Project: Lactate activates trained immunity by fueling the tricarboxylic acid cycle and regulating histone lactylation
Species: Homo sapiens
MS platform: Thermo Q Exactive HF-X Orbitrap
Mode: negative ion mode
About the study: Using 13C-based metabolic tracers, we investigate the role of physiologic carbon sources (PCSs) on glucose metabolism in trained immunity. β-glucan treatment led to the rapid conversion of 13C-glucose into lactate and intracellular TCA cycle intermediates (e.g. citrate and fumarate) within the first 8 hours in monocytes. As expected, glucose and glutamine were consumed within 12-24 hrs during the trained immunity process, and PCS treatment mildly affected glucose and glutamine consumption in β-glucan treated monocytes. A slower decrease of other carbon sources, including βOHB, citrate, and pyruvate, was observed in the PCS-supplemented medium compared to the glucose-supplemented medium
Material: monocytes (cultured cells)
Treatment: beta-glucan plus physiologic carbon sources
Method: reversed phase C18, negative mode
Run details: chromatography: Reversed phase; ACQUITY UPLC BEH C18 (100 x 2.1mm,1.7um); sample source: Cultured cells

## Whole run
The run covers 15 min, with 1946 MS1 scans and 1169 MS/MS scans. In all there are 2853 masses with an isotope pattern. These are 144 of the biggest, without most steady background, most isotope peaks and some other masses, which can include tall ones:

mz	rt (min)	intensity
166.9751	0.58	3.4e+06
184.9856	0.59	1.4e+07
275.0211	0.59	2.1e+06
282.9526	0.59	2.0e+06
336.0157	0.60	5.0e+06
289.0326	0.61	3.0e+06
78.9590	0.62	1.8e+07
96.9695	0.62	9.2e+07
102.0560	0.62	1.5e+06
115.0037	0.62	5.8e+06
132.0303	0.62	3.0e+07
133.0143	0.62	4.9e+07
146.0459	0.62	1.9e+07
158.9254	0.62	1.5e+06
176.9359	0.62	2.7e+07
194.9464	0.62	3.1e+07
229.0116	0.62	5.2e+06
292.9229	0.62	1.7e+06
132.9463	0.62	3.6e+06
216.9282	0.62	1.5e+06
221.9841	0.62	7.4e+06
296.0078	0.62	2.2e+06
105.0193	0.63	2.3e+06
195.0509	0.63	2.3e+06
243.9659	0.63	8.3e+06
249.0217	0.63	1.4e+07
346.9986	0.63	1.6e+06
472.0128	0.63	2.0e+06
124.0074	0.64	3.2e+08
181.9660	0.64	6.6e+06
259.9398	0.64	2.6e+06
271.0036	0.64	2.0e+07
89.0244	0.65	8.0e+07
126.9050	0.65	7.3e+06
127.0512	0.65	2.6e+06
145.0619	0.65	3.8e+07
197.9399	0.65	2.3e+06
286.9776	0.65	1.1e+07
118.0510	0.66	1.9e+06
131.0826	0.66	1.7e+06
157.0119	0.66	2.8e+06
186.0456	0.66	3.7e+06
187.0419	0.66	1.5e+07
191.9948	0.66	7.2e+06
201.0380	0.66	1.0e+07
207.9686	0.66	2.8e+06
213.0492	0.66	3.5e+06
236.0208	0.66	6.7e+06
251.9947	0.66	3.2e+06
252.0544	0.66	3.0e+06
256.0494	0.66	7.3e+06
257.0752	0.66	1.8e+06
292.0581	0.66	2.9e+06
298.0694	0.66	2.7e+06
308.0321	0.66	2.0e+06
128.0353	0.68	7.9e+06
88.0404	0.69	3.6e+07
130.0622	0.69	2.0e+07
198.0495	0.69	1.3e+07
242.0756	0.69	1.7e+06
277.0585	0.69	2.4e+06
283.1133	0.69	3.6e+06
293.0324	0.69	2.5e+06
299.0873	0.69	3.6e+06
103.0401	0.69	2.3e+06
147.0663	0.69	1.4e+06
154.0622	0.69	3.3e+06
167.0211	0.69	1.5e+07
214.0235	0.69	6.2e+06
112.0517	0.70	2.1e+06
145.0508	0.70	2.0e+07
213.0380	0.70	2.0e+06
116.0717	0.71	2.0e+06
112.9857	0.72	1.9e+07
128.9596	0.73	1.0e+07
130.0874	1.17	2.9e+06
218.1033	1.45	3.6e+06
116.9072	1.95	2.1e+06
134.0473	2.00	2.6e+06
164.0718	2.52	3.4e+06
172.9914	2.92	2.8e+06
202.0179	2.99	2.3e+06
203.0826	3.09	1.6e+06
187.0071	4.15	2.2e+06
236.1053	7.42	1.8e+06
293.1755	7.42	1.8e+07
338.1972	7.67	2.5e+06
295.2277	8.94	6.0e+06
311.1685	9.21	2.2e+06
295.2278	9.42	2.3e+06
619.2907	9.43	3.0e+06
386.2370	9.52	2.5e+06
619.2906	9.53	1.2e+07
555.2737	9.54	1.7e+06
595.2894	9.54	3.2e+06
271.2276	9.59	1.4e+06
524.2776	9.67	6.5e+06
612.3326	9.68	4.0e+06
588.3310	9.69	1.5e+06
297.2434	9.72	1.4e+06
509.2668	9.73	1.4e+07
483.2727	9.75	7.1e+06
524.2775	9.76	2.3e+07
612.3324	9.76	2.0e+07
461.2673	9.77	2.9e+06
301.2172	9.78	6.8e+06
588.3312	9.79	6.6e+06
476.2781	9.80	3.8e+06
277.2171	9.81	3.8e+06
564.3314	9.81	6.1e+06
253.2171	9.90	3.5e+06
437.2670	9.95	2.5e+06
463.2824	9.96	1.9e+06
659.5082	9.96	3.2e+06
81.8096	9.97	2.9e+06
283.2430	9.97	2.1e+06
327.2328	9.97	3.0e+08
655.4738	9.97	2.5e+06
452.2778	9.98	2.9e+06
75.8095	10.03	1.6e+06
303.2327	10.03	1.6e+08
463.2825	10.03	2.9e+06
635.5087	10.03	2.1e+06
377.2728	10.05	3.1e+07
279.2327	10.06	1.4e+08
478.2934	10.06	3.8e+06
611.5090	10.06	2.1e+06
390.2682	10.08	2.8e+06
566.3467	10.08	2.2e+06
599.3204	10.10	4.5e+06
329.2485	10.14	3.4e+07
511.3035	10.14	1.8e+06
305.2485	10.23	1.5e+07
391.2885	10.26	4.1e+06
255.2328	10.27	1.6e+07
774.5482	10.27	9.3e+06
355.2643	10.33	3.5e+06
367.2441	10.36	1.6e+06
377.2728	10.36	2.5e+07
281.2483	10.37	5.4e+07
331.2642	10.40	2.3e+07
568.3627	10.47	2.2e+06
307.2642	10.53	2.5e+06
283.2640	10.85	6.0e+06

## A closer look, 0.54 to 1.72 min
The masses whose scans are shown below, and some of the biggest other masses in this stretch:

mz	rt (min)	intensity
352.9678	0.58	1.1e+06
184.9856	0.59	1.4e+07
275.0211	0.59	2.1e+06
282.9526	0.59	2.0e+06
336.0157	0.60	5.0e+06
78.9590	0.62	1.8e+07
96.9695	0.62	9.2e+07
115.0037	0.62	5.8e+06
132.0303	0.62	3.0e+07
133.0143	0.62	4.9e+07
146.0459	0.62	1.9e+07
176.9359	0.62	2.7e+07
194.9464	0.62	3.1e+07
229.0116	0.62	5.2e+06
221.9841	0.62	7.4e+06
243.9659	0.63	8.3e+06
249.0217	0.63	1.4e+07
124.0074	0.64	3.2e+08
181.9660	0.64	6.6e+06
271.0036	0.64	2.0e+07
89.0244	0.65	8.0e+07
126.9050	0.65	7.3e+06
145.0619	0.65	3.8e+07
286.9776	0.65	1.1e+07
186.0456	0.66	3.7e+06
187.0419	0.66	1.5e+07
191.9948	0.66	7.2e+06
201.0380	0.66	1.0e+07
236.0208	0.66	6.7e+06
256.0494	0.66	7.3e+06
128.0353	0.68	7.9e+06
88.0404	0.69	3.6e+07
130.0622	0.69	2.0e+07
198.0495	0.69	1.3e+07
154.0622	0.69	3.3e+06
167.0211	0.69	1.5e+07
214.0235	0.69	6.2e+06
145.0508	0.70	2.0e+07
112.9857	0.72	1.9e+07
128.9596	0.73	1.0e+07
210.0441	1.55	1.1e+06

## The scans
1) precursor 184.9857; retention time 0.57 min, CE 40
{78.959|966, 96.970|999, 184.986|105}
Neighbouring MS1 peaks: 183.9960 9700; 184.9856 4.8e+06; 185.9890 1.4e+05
Tentatively 3-phosphoglyceric acid, O=C(O)C(O)COP(=O)(O)O (C3H7O7P, [M-H]-).
Peak assignments:
184.986: C3H6O7P- (precursor)
96.970: H2O4P- loss of C3H4O3
78.959: O3P-
Structure candidates for C3H7O7P [M-H]-, most likely first:
3-phosphoglyceric acid, O=C(O)C(O)COP(=O)(O)O 59%
2-phosphoglyceric acid, O=C(O)C(CO)OP(=O)(O)O 22%
phosphono 2,3-dihydroxypropanoate, O=C(OP(=O)(O)O)C(O)CO 3%
none of these 16%

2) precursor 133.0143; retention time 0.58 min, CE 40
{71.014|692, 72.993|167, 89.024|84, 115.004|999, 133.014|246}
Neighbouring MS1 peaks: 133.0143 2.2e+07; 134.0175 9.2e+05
Ion formula C4H5O5-; adduct and structure open. Likely class: Hydroxy acids and derivatives.
Peak assignments:
133.014: C4H5O5- (precursor)
115.004: C4H3O4- loss of H2O
89.024: C3H5O3- loss of CO2
72.993: C2HO3- loss of C2H4O2
71.014: C3H3O2- loss of CH2O3

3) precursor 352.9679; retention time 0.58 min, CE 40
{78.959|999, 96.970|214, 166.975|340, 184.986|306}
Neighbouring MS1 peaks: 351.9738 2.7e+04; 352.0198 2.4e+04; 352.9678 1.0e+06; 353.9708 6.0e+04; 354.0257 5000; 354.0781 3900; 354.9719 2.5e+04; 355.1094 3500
Best ion formula, uncertain: C6H11O13P2-.
Peak assignments:
184.986: C3H6O7P-
166.975: C3H4O6P-
96.970: H2O4P-
78.959: O3P-

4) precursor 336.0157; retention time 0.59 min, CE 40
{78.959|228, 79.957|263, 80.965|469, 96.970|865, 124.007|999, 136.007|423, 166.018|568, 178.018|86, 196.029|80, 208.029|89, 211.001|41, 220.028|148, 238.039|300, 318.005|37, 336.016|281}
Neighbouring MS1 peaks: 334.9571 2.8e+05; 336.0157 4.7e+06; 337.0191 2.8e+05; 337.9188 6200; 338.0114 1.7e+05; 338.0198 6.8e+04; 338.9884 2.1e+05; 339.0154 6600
Likely formula C7H16NO10PS ([M-H]-, ion C7H15NO10PS-).
Peak assignments:
336.016: C7H15NO10PS- (precursor)
238.039: C7H12NO6S- loss of H3PO4
211.001: C5H8O7P-
208.029: C6H10NO5S-
196.029: C5H10NO5S-
178.018: C5H8NO4S-
166.018: C4H8NO4S-
136.007: C3H6NO3S-
124.007: C2H6NO3S-
96.970: H2O4P-
80.965: HO3S-
78.959: O3P-
Structure candidates for C7H16NO10PS [M-H]-, most likely first:
O=C(COP(=O)(O)O)C(O)C(O)CNCCS(=O)(=O)O (in silico) 11%
none of these 89%

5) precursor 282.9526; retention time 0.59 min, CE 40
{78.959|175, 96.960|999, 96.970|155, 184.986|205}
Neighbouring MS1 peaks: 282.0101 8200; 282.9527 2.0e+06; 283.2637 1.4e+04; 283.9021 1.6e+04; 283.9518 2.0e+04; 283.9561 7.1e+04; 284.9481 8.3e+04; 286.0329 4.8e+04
Likely inorganic or metal-containing ion.

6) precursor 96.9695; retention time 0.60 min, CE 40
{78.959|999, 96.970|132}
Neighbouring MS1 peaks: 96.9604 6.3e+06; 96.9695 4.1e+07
Best ion formula, uncertain: H2O4P-. Possibly formed in the source.
Peak assignments:
96.970: H2O4P- (precursor)
78.959: O3P- loss of H2O

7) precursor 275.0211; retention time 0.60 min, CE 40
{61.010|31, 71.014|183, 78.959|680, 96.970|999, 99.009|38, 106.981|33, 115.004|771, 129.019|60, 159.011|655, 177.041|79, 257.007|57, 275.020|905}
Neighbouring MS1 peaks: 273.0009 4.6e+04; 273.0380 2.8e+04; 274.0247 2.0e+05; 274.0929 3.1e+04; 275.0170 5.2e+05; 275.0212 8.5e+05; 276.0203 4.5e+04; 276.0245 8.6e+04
Unknown.

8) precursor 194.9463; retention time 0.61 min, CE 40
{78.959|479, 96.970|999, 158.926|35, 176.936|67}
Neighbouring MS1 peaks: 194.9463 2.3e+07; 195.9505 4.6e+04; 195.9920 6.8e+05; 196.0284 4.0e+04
Likely inorganic or metal-containing ion.

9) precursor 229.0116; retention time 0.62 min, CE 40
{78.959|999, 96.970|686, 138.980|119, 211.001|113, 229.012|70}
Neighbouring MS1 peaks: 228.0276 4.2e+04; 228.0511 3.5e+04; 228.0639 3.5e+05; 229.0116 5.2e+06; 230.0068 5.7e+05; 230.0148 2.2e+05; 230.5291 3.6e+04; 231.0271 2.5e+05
Tentatively Ribose-5-phosphate, O=CC(O)C(O)C(O)COP(=O)(O)O (C5H11O8P, [M-H]-).
Peak assignments:
229.012: C5H10O8P- (precursor)
211.001: C5H8O7P- loss of H2O
138.980: C2H4O5P- loss of C3H6O3
96.970: H2O4P-
78.959: O3P-
Structure candidates for C5H11O8P [M-H]-, most likely first:
Ribose-5-phosphate, O=CC(O)C(O)C(O)COP(=O)(O)O 59%
Ribose 5-phosphate, O=P(O)(O)OCC1OC(O)C(O)C1O 8%
none of these 33%

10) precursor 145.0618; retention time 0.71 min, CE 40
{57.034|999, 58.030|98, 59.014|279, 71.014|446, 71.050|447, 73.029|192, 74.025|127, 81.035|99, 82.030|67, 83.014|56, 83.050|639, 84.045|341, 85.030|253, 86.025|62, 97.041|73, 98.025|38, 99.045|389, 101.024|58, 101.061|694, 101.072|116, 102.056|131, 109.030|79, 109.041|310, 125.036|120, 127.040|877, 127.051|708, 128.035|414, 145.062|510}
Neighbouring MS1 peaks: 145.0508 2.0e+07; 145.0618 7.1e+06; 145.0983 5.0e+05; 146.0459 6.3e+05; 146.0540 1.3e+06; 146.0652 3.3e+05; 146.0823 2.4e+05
Ion formula C5H9N2O3-; adduct and structure open.
Peak assignments:
145.062: C5H9N2O3- (precursor)
128.035: C5H6NO3- loss of NH3
127.051: C5H7N2O2- loss of H2O
109.041: C5H5N2O- loss of 2 H2O
102.056: C4H8NO2- loss of HNCO
101.072: C4H9N2O- loss of CO2
101.024: C4H5O3- loss of CH4N2
97.041: C4H5N2O- loss of CH4O2
86.025: C3H4NO2- loss of C2H5NO
85.030: C4H5O2- loss of CH4N2O
84.045: C4H6NO- loss of CH3NO2
83.014: C4H3O2- loss of CH6N2O
82.030: C4H4NO- loss of CH5NO2
74.025: C2H4NO2- loss of C3H5NO
73.029: C3H5O2- loss of C2H4N2O
71.050: C4H7O- loss of CH2N2O2
71.014: C3H3O2- loss of C2H6N2O
59.014: C2H3O2- loss of C3H6N2O
58.030: C2H4NO- loss of C3H5NO2
57.034: C3H5O- loss of C2H4N2O2

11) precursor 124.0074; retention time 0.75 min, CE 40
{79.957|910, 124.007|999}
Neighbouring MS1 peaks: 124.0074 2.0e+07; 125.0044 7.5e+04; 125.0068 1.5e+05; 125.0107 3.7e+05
Best structure, with high confidence: Taurine, NCCS(=O)(=O)O (C2H7NO3S, [M-H]-).
Structure candidates for C2H7NO3S [M-H]-, most likely first:
Taurine, NCCS(=O)(=O)O 93%
none of these 7%

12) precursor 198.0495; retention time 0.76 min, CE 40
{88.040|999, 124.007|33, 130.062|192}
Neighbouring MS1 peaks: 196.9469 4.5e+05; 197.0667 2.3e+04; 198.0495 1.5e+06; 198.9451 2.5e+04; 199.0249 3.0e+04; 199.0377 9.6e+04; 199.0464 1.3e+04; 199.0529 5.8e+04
Likely formula C4H9N3O2 ([M-H+HCOONa]-, ion C5H9N3NaO4-). Another ion of the same compound would help confirm this.
Peak assignments:
130.062: C4H8N3O2- loss of CHNaO2
88.040: C3H6NO2-

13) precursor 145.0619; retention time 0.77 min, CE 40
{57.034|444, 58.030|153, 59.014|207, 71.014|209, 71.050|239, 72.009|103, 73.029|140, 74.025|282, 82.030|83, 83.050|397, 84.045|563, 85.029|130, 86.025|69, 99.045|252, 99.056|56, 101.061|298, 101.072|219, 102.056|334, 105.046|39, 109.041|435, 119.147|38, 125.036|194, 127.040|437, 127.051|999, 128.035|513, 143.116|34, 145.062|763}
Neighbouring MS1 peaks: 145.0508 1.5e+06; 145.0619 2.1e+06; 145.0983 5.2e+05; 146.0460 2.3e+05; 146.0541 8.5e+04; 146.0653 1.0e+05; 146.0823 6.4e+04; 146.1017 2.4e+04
Ion formula C5H9N2O3-; adduct and structure open.
Peak assignments:
145.062: C5H9N2O3- (precursor)
128.035: C5H6NO3- loss of NH3
127.051: C5H7N2O2- loss of H2O
109.041: C5H5N2O- loss of 2 H2O
102.056: C4H8NO2- loss of HNCO
101.072: C4H9N2O- loss of CO2
99.056: C4H7N2O- loss of CH2O2
86.025: C3H4NO2- loss of C2H5NO
85.029: C4H5O2- loss of CH4N2O
84.045: C4H6NO- loss of CH3NO2
82.030: C4H4NO- loss of CH5NO2
74.025: C2H4NO2- loss of C3H5NO
73.029: C3H5O2- loss of C2H4N2O
72.009: C2H2NO2- loss of C3H7NO
71.050: C4H7O- loss of CH2N2O2
71.014: C3H3O2- loss of C2H6N2O
59.014: C2H3O2- loss of C3H6N2O
58.030: C2H4NO- loss of C3H5NO2
57.034: C3H5O- loss of C2H4N2O2

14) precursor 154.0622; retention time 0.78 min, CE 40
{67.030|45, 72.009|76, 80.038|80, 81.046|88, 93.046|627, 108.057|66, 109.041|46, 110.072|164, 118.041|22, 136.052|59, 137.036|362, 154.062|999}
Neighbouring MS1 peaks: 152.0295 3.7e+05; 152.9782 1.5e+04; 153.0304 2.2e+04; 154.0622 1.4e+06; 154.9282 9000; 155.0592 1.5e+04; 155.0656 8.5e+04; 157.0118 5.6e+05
[M-H]- of histidine (C6H9N3O2); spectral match. NC(Cc1c[nH]cn1)C(=O)O A positional isomer or stereoisomer could give the same spectrum.
Peak assignments:
154.062: C6H8N3O2- (precursor)
137.036: C6H5N2O2- loss of NH3
136.052: C6H6N3O- loss of H2O
118.041: C6H4N3- loss of 2 H2O
110.072: C5H8N3- loss of CO2
109.041: C5H5N2O- loss of CH3NO
108.057: C5H6N3- loss of CH2O2
93.046: C5H5N2- loss of CH3NO2
81.046: C4H5N2- from *Cc1c[nH]cn1
80.038: C4H4N2-•
72.009: C2H2NO2- loss of C4H6N2
67.030: C3H3N2- loss of C3H5NO2

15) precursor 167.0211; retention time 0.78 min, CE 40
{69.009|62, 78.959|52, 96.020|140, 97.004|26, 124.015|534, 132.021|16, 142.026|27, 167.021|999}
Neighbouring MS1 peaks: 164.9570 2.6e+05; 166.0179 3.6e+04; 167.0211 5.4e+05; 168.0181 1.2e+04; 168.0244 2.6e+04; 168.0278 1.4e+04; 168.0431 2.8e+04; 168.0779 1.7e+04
Putatively Uric acid (C5H4N4O3, [M-H]-): O=c1[nH]c(=O)c2[nH]c(=O)[nH]c2[nH]1.
Peak assignments:
167.021: C5H3N4O3- (precursor)
124.015: C4H2N3O2- loss of HNCO
97.004: C3HN2O2- loss of C2H2N2O
96.020: C3H2N3O- loss of C2HNO2
69.009: C2HN2O- loss of C3H2N2O2

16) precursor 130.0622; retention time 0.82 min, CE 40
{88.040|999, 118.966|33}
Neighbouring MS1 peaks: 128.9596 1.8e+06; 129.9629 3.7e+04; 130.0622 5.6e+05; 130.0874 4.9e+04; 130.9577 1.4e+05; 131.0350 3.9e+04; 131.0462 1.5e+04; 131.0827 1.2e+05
Elutes with scan 12, and the two masses fit one molecule, C4H9N3O2, as [M-H+HCOONa]- there and [M-H]- here. That would make the ion C4H8N3O2-.
Peak assignments:
88.040: C3H6NO2- loss of CH2N2
Structure candidates for C4H9N3O2 [M-H]-, most likely first:
Creatine, CN(CC(=O)O)C(=N)N 34%
3-Guanidinopropionic acid, NC(N)=NCCC(=O)O 4%
2-carbamimidamidopropanoic acid, CC(NC(=N)N)C(=O)O 3%
none of these 59%

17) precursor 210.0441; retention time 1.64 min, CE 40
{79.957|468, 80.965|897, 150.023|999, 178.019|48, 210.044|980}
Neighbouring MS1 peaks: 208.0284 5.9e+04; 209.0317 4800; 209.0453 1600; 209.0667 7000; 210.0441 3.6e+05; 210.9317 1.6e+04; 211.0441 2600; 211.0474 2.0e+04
Ion formula C6H12NO5S-; adduct and structure open. Likely class: Carboxylic acids and derivatives.
Peak assignments:
210.044: C6H12NO5S- (precursor)
178.019: C5H8NO4S- loss of CH4O
150.023: C4H8NO3S- loss of C2H4O2
80.965: HO3S-

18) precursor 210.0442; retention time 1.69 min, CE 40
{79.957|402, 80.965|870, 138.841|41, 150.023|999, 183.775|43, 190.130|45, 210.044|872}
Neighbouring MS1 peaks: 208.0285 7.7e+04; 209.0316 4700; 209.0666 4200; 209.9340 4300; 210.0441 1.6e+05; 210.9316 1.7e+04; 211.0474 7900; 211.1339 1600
Ion formula C6H12NO5S-; adduct and structure open.
Peak assignments:
210.044: C6H12NO5S- (precursor)
150.023: C4H8NO3S- loss of C2H4O2
80.965: HO3S-

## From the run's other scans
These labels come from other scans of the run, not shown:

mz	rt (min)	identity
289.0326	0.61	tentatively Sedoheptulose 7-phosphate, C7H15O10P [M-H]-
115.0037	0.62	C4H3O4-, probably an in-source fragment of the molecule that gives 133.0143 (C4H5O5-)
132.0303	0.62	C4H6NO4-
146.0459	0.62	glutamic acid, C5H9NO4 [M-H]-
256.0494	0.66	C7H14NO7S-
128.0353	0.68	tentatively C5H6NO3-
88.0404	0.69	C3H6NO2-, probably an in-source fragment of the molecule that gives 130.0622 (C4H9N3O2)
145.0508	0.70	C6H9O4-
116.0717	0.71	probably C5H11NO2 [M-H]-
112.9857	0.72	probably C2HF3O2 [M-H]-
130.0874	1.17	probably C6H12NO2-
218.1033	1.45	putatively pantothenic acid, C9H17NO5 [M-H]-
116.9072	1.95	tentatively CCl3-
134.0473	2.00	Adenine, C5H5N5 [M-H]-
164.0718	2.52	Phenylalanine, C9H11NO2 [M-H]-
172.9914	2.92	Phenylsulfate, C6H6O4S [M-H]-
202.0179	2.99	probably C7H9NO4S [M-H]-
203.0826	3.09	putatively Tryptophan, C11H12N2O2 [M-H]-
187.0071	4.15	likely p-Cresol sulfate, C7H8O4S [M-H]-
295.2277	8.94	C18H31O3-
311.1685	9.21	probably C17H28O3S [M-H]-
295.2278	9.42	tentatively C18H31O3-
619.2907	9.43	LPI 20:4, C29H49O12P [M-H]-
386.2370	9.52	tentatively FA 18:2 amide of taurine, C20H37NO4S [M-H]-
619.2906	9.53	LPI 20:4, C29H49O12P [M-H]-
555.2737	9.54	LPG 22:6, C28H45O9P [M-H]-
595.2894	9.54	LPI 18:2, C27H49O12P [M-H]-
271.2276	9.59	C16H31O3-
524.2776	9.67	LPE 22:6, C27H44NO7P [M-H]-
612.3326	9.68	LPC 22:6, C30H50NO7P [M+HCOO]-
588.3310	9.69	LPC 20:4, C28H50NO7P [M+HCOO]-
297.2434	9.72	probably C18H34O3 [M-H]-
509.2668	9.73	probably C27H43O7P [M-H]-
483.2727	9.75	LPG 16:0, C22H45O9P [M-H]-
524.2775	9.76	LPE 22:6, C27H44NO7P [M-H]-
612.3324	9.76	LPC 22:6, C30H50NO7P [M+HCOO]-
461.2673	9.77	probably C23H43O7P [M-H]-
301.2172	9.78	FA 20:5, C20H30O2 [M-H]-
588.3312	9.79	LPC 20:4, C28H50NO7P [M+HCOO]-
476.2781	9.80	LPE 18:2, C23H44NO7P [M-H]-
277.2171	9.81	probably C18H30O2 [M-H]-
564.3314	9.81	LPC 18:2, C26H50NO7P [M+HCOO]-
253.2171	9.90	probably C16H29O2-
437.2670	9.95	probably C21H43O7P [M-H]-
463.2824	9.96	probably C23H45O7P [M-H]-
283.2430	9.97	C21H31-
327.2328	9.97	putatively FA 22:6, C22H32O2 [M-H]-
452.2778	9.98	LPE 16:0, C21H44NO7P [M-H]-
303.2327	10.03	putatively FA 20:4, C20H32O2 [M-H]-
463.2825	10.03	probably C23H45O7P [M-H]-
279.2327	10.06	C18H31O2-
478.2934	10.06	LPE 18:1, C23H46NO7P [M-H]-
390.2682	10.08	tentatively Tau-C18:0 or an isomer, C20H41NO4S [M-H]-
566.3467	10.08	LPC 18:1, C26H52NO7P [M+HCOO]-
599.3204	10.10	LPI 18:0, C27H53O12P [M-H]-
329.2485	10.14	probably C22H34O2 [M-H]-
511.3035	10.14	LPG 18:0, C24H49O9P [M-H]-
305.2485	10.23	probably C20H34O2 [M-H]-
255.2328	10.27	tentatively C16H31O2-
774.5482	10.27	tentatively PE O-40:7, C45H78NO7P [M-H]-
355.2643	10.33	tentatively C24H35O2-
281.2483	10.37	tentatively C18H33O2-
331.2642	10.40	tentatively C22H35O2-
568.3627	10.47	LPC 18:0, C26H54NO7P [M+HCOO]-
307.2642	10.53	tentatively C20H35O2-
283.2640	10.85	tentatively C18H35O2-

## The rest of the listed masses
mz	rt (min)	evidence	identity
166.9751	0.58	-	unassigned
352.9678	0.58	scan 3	tentatively C6H11O13P2-
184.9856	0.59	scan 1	tentatively 3-phosphoglyceric acid, C3H7O7P [M-H]-
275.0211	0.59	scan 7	unassigned
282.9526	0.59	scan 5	probably an inorganic or metal-containing ion
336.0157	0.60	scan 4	probably C7H16NO10PS [M-H]-
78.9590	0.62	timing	probably an in-source fragment of the molecule that gives 96.9695 (tentatively H2O4P-)
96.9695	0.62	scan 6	tentatively H2O4P-
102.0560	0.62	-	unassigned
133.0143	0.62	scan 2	C4H5O5-
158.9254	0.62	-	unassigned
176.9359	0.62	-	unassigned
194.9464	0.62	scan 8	probably an inorganic or metal-containing ion
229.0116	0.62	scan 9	tentatively Ribose-5-phosphate, C5H11O8P [M-H]-
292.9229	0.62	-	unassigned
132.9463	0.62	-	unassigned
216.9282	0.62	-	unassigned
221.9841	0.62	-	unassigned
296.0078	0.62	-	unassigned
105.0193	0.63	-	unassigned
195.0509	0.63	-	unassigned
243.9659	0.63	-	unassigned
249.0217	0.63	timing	probably [2M-H]- of the molecule that gives 124.0074 (Taurine)
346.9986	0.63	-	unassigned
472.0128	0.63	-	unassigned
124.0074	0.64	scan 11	Taurine, C2H7NO3S [M-H]-
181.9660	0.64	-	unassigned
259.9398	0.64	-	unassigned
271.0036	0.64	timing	probably [2M+Na-2H]- of the molecule that gives 124.0074 (Taurine)
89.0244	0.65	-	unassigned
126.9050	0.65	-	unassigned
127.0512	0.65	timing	probably [M-H-H2O]- of the molecule that gives 145.0619 (C5H10N2O3)
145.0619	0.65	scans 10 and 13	C5H9N2O3-, which with 213.0492 and 127.0512 fits [M-H]- of C5H10N2O3
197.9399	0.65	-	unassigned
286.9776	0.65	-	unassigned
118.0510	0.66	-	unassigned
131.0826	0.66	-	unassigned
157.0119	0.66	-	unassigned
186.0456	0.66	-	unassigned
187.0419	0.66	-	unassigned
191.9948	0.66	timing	probably [M-H+HCOONa]- of the molecule that gives 124.0074 (Taurine)
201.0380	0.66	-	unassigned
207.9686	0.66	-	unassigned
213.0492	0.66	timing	probably [M-H+HCOONa]- of the molecule that gives 145.0619 (C5H10N2O3)
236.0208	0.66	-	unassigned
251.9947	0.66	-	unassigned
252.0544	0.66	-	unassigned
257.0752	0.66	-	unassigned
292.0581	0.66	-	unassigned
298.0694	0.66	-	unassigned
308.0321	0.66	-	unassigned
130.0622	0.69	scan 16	probably C4H9N3O2 [M-H]-
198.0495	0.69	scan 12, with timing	probably [M-H+HCOONa]- of the molecule that gives 130.0622 (C4H9N3O2)
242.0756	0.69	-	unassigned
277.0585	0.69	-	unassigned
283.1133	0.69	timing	probably [2M+Na-2H]- of the molecule that gives 130.0622 (C4H9N3O2)
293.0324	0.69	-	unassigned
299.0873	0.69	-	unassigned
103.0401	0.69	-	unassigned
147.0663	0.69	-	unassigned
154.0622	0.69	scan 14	putatively histidine, C6H9N3O2 [M-H]-
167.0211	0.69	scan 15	putatively Uric acid, C5H4N4O3 [M-H]-
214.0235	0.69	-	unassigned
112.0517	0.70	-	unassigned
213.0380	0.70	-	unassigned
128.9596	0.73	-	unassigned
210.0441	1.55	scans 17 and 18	C6H12NO5S-
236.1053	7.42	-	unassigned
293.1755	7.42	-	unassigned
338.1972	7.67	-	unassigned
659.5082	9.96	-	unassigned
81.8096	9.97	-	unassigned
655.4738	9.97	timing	probably [2M-H]- of the molecule that gives 327.2328 (putatively FA 22:6)
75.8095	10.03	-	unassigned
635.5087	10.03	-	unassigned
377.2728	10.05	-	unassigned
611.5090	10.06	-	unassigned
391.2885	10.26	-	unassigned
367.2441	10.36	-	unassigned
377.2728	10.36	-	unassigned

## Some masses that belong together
- At 0.64 min, 4 masses probably come from one molecule, Taurine (C2H7NO3S): 124.0074 [M-H]-, 191.9948 [M-H+HCOONa]-, 249.0217 [2M-H]- and 271.0036 [2M+Na-2H]-.
- At 0.65 min, 3 masses probably come from one molecule, C5H10N2O3: 145.0619 [M-H]-, 213.0492 [M-H+HCOONa]- and 127.0512 [M-H-H2O]-.
- At 0.69 min, 4 masses probably come from one molecule, C4H9N3O2: 130.0622 [M-H]-, 198.0495 [M-H+HCOONa]-, 283.1133 [2M+Na-2H]- and 88.0404 fragment.
- At 9.97 min, 2 masses probably come from one molecule, putatively FA 22:6 (C22H32O2): 327.2328 [M-H]- and 655.4738 [2M-H]-.